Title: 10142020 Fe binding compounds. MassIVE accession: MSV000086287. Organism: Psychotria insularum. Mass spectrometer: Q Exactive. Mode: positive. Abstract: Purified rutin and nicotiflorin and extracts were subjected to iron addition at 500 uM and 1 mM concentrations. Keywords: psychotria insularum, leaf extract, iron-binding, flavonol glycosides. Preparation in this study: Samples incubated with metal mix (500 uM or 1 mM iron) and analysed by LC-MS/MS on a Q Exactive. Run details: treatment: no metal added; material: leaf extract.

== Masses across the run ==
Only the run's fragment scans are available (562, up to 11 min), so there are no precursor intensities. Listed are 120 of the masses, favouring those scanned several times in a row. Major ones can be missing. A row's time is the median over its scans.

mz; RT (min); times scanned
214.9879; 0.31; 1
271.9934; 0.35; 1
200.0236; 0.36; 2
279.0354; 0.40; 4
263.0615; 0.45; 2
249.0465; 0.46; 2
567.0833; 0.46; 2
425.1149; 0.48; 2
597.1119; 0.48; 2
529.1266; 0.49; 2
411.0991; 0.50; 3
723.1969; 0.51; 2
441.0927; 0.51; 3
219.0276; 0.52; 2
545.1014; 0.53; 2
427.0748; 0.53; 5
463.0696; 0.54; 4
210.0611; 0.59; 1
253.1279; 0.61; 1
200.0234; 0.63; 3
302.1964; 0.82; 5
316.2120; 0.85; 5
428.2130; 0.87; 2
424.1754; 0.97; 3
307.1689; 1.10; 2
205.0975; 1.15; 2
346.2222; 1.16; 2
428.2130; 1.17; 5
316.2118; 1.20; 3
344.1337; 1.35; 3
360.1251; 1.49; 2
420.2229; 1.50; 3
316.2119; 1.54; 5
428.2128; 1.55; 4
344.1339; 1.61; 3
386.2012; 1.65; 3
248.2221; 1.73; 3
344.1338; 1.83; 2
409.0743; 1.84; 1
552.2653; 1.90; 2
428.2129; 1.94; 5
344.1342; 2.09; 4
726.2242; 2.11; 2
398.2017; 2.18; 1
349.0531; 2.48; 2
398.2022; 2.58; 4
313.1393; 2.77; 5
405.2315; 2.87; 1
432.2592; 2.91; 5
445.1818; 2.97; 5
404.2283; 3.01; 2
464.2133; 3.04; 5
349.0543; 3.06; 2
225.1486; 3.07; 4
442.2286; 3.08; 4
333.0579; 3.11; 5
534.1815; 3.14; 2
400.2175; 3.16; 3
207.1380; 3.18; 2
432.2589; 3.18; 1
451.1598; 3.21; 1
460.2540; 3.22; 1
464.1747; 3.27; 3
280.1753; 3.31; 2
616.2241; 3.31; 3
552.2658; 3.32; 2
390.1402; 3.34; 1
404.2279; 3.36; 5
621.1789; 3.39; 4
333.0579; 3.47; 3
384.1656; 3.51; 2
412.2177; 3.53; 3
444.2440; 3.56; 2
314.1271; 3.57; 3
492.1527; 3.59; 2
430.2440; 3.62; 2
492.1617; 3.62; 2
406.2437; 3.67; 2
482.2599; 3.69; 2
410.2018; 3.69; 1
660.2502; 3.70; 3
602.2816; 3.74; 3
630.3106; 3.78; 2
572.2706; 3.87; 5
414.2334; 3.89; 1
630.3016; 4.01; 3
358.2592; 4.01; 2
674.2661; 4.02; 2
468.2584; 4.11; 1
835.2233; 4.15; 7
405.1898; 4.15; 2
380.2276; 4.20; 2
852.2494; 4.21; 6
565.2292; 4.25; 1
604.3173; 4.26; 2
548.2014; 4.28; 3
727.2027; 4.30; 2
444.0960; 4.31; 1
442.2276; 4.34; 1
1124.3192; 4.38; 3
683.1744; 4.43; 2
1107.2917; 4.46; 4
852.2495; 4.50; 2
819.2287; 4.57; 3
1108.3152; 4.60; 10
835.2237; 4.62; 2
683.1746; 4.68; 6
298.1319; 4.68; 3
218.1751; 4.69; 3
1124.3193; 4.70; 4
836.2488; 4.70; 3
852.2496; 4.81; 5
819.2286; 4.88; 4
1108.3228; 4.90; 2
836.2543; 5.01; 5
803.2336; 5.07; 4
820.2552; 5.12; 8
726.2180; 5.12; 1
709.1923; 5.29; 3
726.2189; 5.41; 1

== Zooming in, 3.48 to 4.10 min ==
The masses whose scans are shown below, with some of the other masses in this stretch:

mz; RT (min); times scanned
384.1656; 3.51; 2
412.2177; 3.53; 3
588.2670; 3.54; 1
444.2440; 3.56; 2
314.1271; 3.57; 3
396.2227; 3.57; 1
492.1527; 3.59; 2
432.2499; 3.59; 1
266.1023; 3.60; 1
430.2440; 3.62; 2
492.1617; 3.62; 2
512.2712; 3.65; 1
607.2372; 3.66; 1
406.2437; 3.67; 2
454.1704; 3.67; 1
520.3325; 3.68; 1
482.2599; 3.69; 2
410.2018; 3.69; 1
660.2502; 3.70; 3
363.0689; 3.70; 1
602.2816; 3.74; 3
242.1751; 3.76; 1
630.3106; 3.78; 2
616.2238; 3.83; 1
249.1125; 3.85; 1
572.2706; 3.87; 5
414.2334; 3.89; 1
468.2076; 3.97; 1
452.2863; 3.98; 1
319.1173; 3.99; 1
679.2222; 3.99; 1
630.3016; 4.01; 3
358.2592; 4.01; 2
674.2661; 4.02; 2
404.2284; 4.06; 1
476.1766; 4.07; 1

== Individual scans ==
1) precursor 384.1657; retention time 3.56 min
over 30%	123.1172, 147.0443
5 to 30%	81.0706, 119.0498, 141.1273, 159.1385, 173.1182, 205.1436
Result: Best ion formula, uncertain: C18H26NO8+.
Annotated peaks: m/z 81.0706 C6H9+; m/z 119.0498 C8H7O+; m/z 123.1172 C9H15+; m/z 141.1273 C9H17O+; m/z 147.0443 C9H7O2+; m/z 159.1385 C9H19O2+; m/z 173.1182 C9H17O3+; m/z 205.1436 C10H21O4+
Chance of each structure for C18H22O8 [M+NH4]+: CCOC1(C(=O)O)CC(O)C(O)C(OC(=O)C=Cc2ccc(O)cc2)C1: 11%; CCOC(=O)C1(O)CC(O)C(O)C(OC(=O)C=Cc2ccc(O)cc2)C1: 6%; O=C(O)CCC1(O)CC(O)C(O)C(OC(=O)C=Cc2ccc(O)cc2)C1: 5%; CCOC(=O)C1(O)CC(O)C(OC(=O)C=Cc2ccc(O)cc2)C(O)C1 (in silico): 4%; not listed: 74%

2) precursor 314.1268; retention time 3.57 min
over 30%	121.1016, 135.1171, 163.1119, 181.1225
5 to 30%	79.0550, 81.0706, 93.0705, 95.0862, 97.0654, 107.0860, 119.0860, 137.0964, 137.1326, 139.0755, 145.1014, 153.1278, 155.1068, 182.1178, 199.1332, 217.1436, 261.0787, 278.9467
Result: Ion C11H24NO7S+, likely [M+NH4]+ of C11H20O7S; structure open.
Annotated peaks: m/z 79.0550 C6H7+; m/z 81.0706 C6H9+; m/z 93.0705 C7H9+; m/z 95.0862 C7H11+; m/z 97.0654 C6H9O+; m/z 107.0860 C8H11+; m/z 119.0860 C9H11+; m/z 121.1016 C9H13+; m/z 135.1171 C10H15+; m/z 137.0964 C9H13O+; m/z 137.1326 C10H17+; m/z 139.0755 C8H11O2+; m/z 145.1014 C11H13+; m/z 153.1278 C10H17O+; m/z 155.1068 C9H15O2+; m/z 163.1119 C11H15O+; m/z 182.1178 C10H16NO2+; m/z 217.1436 C11H21O4+

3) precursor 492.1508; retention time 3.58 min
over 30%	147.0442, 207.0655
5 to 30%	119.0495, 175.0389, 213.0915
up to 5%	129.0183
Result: Ion C23H26NO11+; neutral C23H22O11, RDBE 13; structure open.
Annotated peaks: m/z 119.0495 C8H7O+; m/z 129.0183 C5H5O4+; m/z 147.0442 C9H7O2+; m/z 175.0389 C10H7O3+; m/z 207.0655 C11H11O4+; m/z 213.0915 C14H13O2+

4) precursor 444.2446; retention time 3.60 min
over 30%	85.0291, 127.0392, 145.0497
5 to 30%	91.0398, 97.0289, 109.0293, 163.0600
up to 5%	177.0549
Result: Ion C18H38NO11+, likely [M+NH4]+ of C18H34O11; structure open.
Annotated peaks: m/z 85.0291 C4H5O2+; m/z 91.0398 C3H7O3+; m/z 97.0289 C5H5O2+; m/z 109.0293 C6H5O2+; m/z 127.0392 C6H7O3+; m/z 145.0497 C6H9O4+; m/z 163.0600 C6H11O5+; m/z 177.0549 C10H9O3+
Chance of each structure for C18H34O11 [M+NH4]+: CCCCCCOC1OC(CO)C(OC2OC(CO)C(O)C(O)C2O)C(O)C1O: 25%; CCCCCCOC1OC(COC2OC(CO)C(O)C(O)C2O)C(O)C(O)C1O: 4%; not listed: 71%

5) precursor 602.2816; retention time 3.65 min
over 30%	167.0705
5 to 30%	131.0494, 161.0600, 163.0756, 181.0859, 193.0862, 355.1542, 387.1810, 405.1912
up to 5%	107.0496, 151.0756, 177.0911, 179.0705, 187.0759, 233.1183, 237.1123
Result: [M+NH4]+ of C28H40O13; a weak lead is COc1cc(CC(CO)C(COC2OC(CO)C(O)C(O)C2O)Cc2cc(OC)c(O)c(OC)c2)cc(OC)c1O or something close to it.
Annotated peaks: m/z 107.0496 C7H7O+; m/z 131.0494 C9H7O+; m/z 151.0756 C9H11O2+; m/z 161.0600 C10H9O2+; m/z 163.0756 C10H11O2+; m/z 167.0705 C9H11O3+; m/z 177.0911 C11H13O2+; m/z 179.0705 C10H11O3+; m/z 181.0859 C10H13O3+; m/z 187.0759 C12H11O2+; m/z 193.0862 C11H13O3+; m/z 233.1183 C14H17O3+; m/z 237.1123 C13H17O4+; m/z 405.1912 C22H29O7+
Chance of each structure for C28H40O13 [M+NH4]+: COc1cc(CC(CO)C(COC2OC(CO)C(O)C(O)C2O)Cc2cc(OC)c(O)c(OC)c2)cc(OC)c1O: 23%; COCC(Cc1cc(OC)c(O)c(OC)c1)C(COC1OC(CO)C(O)C(O)C1O)Cc1cc(O)c(O)c(OC)c1: 4%; COc1cc(CC(CO)C(CO)Cc2cc(OC)c(OC3OC(CO)C(O)C(O)C3O)c(OC)c2)cc(OC)c1O: 3%; not listed: 70%

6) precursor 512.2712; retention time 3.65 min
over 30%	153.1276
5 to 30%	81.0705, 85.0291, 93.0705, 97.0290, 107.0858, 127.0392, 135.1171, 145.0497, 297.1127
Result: Ion C22H42NO12+, likely [M+NH4]+ of C22H38O12; structure open.
Annotated peaks: m/z 81.0705 C6H9+; m/z 85.0291 C4H5O2+; m/z 93.0705 C7H9+; m/z 97.0290 C5H5O2+; m/z 107.0858 C8H11+; m/z 127.0392 C6H7O3+; m/z 135.1171 C10H15+; m/z 145.0497 C6H9O4+; m/z 153.1276 C10H17O+

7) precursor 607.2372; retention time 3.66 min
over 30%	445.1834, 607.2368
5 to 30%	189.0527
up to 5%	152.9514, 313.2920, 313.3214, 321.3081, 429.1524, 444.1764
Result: Appears at about the same time as scan 5, and together they fit one molecule, C28H40O13, as [M+NH4]+ there and [M+Na]+ here. So this ion is probably C28H40NaO13+.
Annotated peaks: m/z 189.0527 C9H10NaO3+; m/z 429.1524 C21H26NaO8+; m/z 444.1764 C22H29NaO8+•; m/z 445.1834 C22H30NaO8+; m/z 607.2368 C28H40NaO13+ precursor
Chance of each structure for C28H40O13 [M+Na]+: COc1cc(CC(CO)C(CO)Cc2cc(OC)c(OC3OC(CO)C(O)C(O)C3O)c(OC)c2)cc(OC)c1O: 45%; COCC(Cc1cc(OC)c(O)c(OC)c1)C(COC1OC(CO)C(O)C(O)C1O)Cc1cc(O)c(O)c(OC)c1: 4%; COc1cc(CC(CO)C(COC2OC(CO)C(O)C(O)C2O)Cc2cc(OC)c(O)c(OC)c2)cc(OC)c1O: 3%; not listed: 48%

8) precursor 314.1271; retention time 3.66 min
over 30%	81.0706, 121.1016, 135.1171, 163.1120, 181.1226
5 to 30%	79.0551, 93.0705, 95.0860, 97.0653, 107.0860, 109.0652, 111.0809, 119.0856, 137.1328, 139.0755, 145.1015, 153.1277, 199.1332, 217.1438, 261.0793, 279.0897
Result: Ion C11H24NO7S+, likely [M+NH4]+ of C11H20O7S; structure open.
Annotated peaks: m/z 79.0551 C6H7+; m/z 81.0706 C6H9+; m/z 93.0705 C7H9+; m/z 95.0860 C7H11+; m/z 97.0653 C6H9O+; m/z 107.0860 C8H11+; m/z 109.0652 C7H9O+; m/z 111.0809 C7H11O+; m/z 119.0856 C9H11+; m/z 121.1016 C9H13+; m/z 135.1171 C10H15+; m/z 137.1328 C10H17+; m/z 139.0755 C8H11O2+; m/z 145.1015 C11H13+; m/z 153.1277 C10H17O+; m/z 163.1120 C11H15O+; m/z 217.1438 C11H21O4+; m/z 261.0793 C11H17O5S+; m/z 279.0897 C11H19O6S+

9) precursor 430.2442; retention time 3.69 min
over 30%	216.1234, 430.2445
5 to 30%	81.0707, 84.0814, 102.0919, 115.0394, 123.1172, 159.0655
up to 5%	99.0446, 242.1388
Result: Likely COC(=O)CCC(=O)OCCN1C(C)(C)CC(OC(=O)CCC(=O)OC)CC1(C)C (C21H35NO8, [M+H]+).
Annotated peaks: m/z 81.0707 C6H9+; m/z 84.0814 C5H10N+ tetrahydropyridinium (piperidine type); m/z 99.0446 C5H7O2+; m/z 102.0919 C5H12NO+; m/z 115.0394 C5H7O3+ from *C(=O)CCC(=O)OC; m/z 123.1172 C9H15+; m/z 159.0655 C7H11O4+ from *CCOC(=O)CCC(=O)OC; m/z 216.1234 C10H18NO4+; m/z 242.1388 C12H20NO4+; m/z 430.2445 C21H36NO8+ precursor
Chance of each structure for C21H35NO8 [M+H]+: COC(=O)CCC(=O)OCCN1C(C)(C)CC(OC(=O)CCC(=O)OC)CC1(C)C: 78%; not listed: 22%

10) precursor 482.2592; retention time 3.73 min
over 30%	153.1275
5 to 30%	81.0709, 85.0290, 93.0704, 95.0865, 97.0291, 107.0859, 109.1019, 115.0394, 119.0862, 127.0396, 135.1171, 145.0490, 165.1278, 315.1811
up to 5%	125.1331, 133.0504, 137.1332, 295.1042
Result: Ion C21H40NO11+, likely [M+NH4]+ of C21H36O11; structure open.
Annotated peaks: m/z 81.0709 C6H9+; m/z 85.0290 C4H5O2+; m/z 93.0704 C7H9+; m/z 95.0865 C7H11+; m/z 97.0291 C5H5O2+; m/z 107.0859 C8H11+; m/z 109.1019 C8H13+; m/z 115.0394 C5H7O3+; m/z 119.0862 C9H11+; m/z 125.1331 C9H17+; m/z 127.0396 C6H7O3+; m/z 133.0504 C5H9O4+; m/z 135.1171 C10H15+; m/z 137.1332 C10H17+; m/z 153.1275 C10H17O+; m/z 165.1278 C11H17O+; m/z 295.1042 C11H19O9+; m/z 315.1811 C16H27O6+
Chance of each structure for C21H36O11 [M+NH4]+: C=CC1(C)CCC(C(C)(C)OC2OC(COC3OCC(O)(CO)C3O)C(O)C(O)C2O)O1: 13%; CC1(C)C2CCC(O)(COC3OC(COC4OCC(O)(CO)C4O)C(O)C(O)C3O)C1C2: 4%; CC1(C)OC2(C)CCC1CC2OC1OC(COC2OCC(O)(CO)C2O)C(O)C(O)C1O: 4%; Linalool oxide D 3-[apiosyl-(1->6)-glucoside], C=CC1(C)CCC(OC2OC(COC3OCC(O)(CO)C3O)C(O)C(O)C2O)C(C)(C)O1: 4%; not listed: 75%

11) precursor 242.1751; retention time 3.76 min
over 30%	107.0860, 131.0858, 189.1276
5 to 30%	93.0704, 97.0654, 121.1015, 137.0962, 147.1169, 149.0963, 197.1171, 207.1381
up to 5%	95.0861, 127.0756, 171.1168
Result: Ion formula C13H24NO3+; adduct and structure open.
Annotated peaks: m/z 93.0704 C7H9+; m/z 95.0861 C7H11+; m/z 97.0654 C6H9O+; m/z 107.0860 C8H11+; m/z 121.1015 C9H13+; m/z 127.0756 C7H11O2+; m/z 131.0858 C10H11+; m/z 137.0962 C9H13O+; m/z 147.1169 C11H15+; m/z 149.0963 C10H13O+; m/z 171.1168 C13H15+; m/z 189.1276 C13H17O+; m/z 197.1171 C11H17O3+; m/z 207.1381 C13H19O2+

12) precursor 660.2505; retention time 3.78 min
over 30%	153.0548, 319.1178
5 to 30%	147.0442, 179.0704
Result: Ion C29H42NO16+, likely [M+NH4]+ of C29H38O16; structure open.
Annotated peaks: m/z 147.0442 C9H7O2+; m/z 153.0548 C8H9O3+; m/z 179.0704 C10H11O3+; m/z 319.1178 C17H19O6+

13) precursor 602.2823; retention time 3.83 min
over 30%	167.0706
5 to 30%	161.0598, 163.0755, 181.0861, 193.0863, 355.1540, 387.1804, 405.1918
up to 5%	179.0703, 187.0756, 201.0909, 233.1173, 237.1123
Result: [M+NH4]+ of C28H40O13; a weak lead is COc1cc(CC(CO)C(COC2OC(CO)C(O)C(O)C2O)Cc2cc(OC)c(O)c(OC)c2)cc(OC)c1O or something close to it.
Annotated peaks: m/z 161.0598 C10H9O2+; m/z 163.0755 C10H11O2+; m/z 167.0706 C9H11O3+; m/z 179.0703 C10H11O3+; m/z 181.0861 C10H13O3+; m/z 187.0756 C12H11O2+; m/z 193.0863 C11H13O3+; m/z 201.0909 C13H13O2+; m/z 233.1173 C14H17O3+; m/z 237.1123 C13H17O4+; m/z 405.1918 C22H29O7+
Chance of each structure for C28H40O13 [M+NH4]+: COc1cc(CC(CO)C(COC2OC(CO)C(O)C(O)C2O)Cc2cc(OC)c(O)c(OC)c2)cc(OC)c1O: 23%; COCC(Cc1cc(OC)c(O)c(OC)c1)C(COC1OC(CO)C(O)C(O)C1O)Cc1cc(O)c(O)c(OC)c1: 4%; COc1cc(CC(CO)C(CO)Cc2cc(OC)c(OC3OC(CO)C(O)C(O)C3O)c(OC)c2)cc(OC)c1O: 3%; not listed: 70%

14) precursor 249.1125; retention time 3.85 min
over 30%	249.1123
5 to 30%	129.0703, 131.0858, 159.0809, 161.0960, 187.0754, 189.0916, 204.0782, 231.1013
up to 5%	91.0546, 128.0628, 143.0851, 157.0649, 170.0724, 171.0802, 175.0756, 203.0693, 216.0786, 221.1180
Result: Ion formula C14H17O4+; adduct and structure open. May be an in-source fragment.
Annotated peaks: m/z 91.0546 C7H7+; m/z 128.0628 C10H8+•; m/z 129.0703 C10H9+; m/z 131.0858 C10H11+; m/z 143.0851 C11H11+; m/z 157.0649 C11H9O+; m/z 159.0809 C11H11O+; m/z 161.0960 C11H13O+; m/z 171.0802 C12H11O+; m/z 175.0756 C11H11O2+; m/z 187.0754 C12H11O2+; m/z 189.0916 C12H13O2+; m/z 204.0782 C12H12O3+•; m/z 216.0786 C13H12O3+•; m/z 221.1180 C13H17O3+; m/z 231.1013 C14H15O3+; m/z 249.1123 C14H17O4+ precursor

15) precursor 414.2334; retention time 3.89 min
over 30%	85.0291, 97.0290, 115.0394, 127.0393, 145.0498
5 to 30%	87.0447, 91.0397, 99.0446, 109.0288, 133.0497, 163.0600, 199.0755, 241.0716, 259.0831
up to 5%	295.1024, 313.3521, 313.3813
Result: Ion C17H36NO10+, likely [M+NH4]+ of C17H32O10; structure open. Likely class: Fatty Acyls.
Annotated peaks: m/z 85.0291 C4H5O2+; m/z 87.0447 C4H7O2+; m/z 91.0397 C3H7O3+; m/z 97.0290 C5H5O2+; m/z 99.0446 C5H7O2+; m/z 109.0288 C6H5O2+; m/z 115.0394 C5H7O3+; m/z 127.0393 C6H7O3+; m/z 133.0497 C5H9O4+; m/z 145.0498 C6H9O4+; m/z 163.0600 C6H11O5+; m/z 199.0755 C13H11O2+
Chance of each structure for C17H32O10 [M+NH4]+: hexyl 6-O-pentopyranosylhexopyranoside, CCCCCCOC1OC(COC2OCC(O)C(O)C2O)C(O)C(O)C1O: 42%; 1-Hexanol arabinosylglucoside, CCCCCCOC1OC(COC2OC(CO)C(O)C2O)C(O)C(O)C1O: 9%; not listed: 49%

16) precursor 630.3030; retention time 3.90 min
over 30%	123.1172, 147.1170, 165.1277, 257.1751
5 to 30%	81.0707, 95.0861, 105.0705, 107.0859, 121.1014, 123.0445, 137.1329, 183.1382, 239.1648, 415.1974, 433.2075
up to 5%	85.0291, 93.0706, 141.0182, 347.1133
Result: Low-mass fragments fit 147.1170 C11H15+, 137.1329 C10H17+, 123.1172 C9H15+, 123.0445 C7H7O2+, 121.1014 C9H13+, 107.0859 C8H11+, 105.0705 C8H9+, 95.0861 C7H11+, 81.0707 C6H9+. Tentative formulas, best first: C30H49NO11P+ 0.22; C32H44N3O10+ 0.14. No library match.

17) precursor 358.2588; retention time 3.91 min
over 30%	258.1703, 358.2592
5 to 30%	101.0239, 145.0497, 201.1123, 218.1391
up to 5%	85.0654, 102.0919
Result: Ion C19H36NO5+, likely [M+H]+ of C19H35NO5; structure open.
Annotated peaks: m/z 85.0654 C5H9O+; m/z 101.0239 C4H5O3+; m/z 102.0919 C5H12NO+; m/z 145.0497 C6H9O4+; m/z 201.1123 C10H17O4+; m/z 218.1391 C10H20NO4+; m/z 258.1703 C13H24NO4+; m/z 358.2592 C19H36NO5+ precursor
Chance of each structure for C19H35NO5 [M+H]+: CCCCOC(=O)CCC(=O)OCCN1C(C)(C)CC(O)CC1(C)C (in silico): 20%; CC(C)COC(=O)CCC(=O)OCCN1C(C)(C)CC(O)CC1(C)C (in silico): 3%; not listed: 77%

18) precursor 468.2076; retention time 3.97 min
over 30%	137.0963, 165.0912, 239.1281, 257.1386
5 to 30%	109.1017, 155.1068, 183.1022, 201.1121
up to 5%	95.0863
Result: Ion C19H34NO12+, likely [M+NH4]+ of C19H30O12; structure open.
Annotated peaks: m/z 95.0863 C7H11+; m/z 109.1017 C8H13+; m/z 137.0963 C9H13O+; m/z 155.1068 C9H15O2+; m/z 165.0912 C10H13O2+; m/z 183.1022 C10H15O3+; m/z 201.1121 C10H17O4+; m/z 239.1281 C13H19O4+; m/z 257.1386 C13H21O5+

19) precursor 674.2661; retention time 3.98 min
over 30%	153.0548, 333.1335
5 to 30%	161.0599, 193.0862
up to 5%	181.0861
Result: Ion C30H44NO16+, likely [M+NH4]+ of C30H40O16; structure open. Likely class: Flavonoids.
Annotated peaks: m/z 153.0548 C8H9O3+; m/z 161.0599 C10H9O2+; m/z 181.0861 C10H13O3+; m/z 193.0862 C11H13O3+; m/z 333.1335 C18H21O6+

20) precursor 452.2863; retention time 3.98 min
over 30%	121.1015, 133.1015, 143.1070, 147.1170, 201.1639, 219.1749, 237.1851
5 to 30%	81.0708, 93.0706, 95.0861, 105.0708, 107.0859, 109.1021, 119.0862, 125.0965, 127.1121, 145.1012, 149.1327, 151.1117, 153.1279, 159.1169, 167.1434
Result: Ion C21H42NO9+, likely [M+NH4]+ of C21H38O9; structure open.
Annotated peaks: m/z 81.0708 C6H9+; m/z 93.0706 C7H9+; m/z 95.0861 C7H11+; m/z 105.0708 C8H9+; m/z 107.0859 C8H11+; m/z 109.1021 C8H13+; m/z 119.0862 C9H11+; m/z 121.1015 C9H13+; m/z 125.0965 C8H13O+; m/z 127.1121 C8H15O+; m/z 133.1015 C10H13+; m/z 143.1070 C8H15O2+; m/z 145.1012 C11H13+; m/z 147.1170 C11H15+; m/z 149.1327 C11H17+; m/z 151.1117 C10H15O+; m/z 153.1279 C10H17O+; m/z 159.1169 C12H15+; m/z 167.1434 C11H19O+; m/z 201.1639 C15H21+; m/z 219.1749 C15H23O+; m/z 237.1851 C15H25O2+

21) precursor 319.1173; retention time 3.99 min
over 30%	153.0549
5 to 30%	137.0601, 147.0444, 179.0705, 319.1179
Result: Ion C17H19O6+, likely [M+H]+ of C17H18O6; structure open. Likely class: Flavonoids.
Annotated peaks: m/z 137.0601 C8H9O2+; m/z 147.0444 C9H7O2+; m/z 153.0549 C8H9O3+; m/z 179.0705 C10H11O3+; m/z 319.1179 C17H19O6+ precursor
Chance of each structure for C17H18O6 [M+H]+: Epicatechin 5,3'-dimethyl ether, COc1cc(C2Oc3cc(O)cc(OC)c3CC2O)ccc1O: 13%; Catechin 7,4'-dimethyl ether, COc1cc(O)c2c(c1)OC(c1ccc(OC)c(O)c1)C(O)C2: 5%; not listed: 82%

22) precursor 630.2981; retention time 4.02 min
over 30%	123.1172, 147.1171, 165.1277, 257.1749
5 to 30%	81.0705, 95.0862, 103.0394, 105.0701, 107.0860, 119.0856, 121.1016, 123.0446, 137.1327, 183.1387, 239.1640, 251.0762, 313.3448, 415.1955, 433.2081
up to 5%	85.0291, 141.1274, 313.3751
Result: Low-mass fragments fit 147.1171 C11H15+, 137.1327 C10H17+, 123.1172 C9H15+, 123.0446 C7H7O2+, 121.1016 C9H13+, 119.0856 C9H11+, 107.0860 C8H11+, 105.0701 C8H9+, 103.0394 C4H7O3+, 95.0862 C7H11+, 81.0705 C6H9+. Formula: undetermined. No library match.

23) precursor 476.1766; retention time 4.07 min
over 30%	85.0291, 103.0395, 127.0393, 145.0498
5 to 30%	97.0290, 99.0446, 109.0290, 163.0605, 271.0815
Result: Level 3: related to the [M+NH4]+ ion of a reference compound, COC(=O)c1ccccc1OC1OC(CO)C(O)C(O)C1OC1OC(C)C(O)C(O)C1O, with -H2 (-2.0157 Da). That gives C20H26O12 ([M+NH4]+). The link is tentative.
Annotated peaks: m/z 85.0291 C4H5O2+; m/z 97.0290 C5H5O2+; m/z 103.0395 C4H7O3+; m/z 109.0290 C6H5O2+; m/z 127.0393 C6H7O3+; m/z 145.0498 C6H9O4+; m/z 163.0605 C6H11O5+; m/z 271.0815 C12H15O7+

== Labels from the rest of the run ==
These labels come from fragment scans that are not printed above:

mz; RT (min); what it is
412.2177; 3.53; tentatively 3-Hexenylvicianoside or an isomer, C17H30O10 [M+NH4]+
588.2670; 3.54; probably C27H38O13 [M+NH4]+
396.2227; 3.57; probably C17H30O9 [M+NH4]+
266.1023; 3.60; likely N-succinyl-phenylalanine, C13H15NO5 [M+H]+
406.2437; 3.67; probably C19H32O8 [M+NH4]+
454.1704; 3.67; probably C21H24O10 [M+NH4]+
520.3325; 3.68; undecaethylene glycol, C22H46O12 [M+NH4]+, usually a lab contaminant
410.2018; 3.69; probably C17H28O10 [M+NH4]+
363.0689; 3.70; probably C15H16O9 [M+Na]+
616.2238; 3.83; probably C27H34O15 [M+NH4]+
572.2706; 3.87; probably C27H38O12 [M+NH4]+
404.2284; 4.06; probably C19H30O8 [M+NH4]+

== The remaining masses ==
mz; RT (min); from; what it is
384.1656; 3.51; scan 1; tentatively C18H26NO8+
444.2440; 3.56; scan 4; probably C18H34O11 [M+NH4]+
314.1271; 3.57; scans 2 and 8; probably C11H20O7S [M+NH4]+
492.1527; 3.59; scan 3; C23H26NO11+
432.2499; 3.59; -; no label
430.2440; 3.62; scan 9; likely COC(=O)CCC(=O)OCCN1C(C)(C)CC(OC(=O)CCC(=O)OC)CC1(C)C, C21H35NO8 [M+H]+, usually a lab contaminant
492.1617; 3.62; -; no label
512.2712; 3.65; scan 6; probably C22H38O12 [M+NH4]+
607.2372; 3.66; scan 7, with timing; probably [M+Na]+ of the molecule that gives 602.2816 (C28H40O13)
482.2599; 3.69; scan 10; probably C21H36O11 [M+NH4]+
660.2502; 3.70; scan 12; probably C29H38O16 [M+NH4]+
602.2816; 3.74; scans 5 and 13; tentatively COc1cc(CC(CO)C(COC2OC(CO)C(O)C(O)C2O)Cc2cc(OC)c(O)c(OC)c2)cc(OC)c1O or an isomer, C28H40O13 [M+NH4]+
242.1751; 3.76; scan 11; C13H24NO3+
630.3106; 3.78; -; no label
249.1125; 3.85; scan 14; C14H17O4+
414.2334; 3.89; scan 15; probably C17H32O10 [M+NH4]+
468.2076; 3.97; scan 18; probably C19H30O12 [M+NH4]+
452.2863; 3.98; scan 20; probably C21H38O9 [M+NH4]+
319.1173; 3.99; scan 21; probably C17H18O6 [M+H]+
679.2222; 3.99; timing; probably [M+Na]+ of the molecule that gives 674.2661 (C30H40O16)
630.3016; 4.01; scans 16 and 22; no label
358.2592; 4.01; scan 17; probably C19H35NO5 [M+H]+
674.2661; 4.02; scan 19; probably C30H40O16 [M+NH4]+
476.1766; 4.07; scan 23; probably C20H26O12 [M+NH4]+

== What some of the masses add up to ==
- At 3.74 min, 2 masses probably come from one molecule, tentatively COc1cc(CC(CO)C(COC2OC(CO)C(O)C(O)C2O)Cc2cc(OC)c(O)c(OC)c2)cc(OC)c1O or an isomer (C28H40O13): 602.2816 [M+NH4]+ and 607.2372 [M+Na]+.
- At 4.02 min, 2 masses probably come from one molecule, C30H40O16: 674.2661 [M+NH4]+ and 679.2222 [M+Na]+.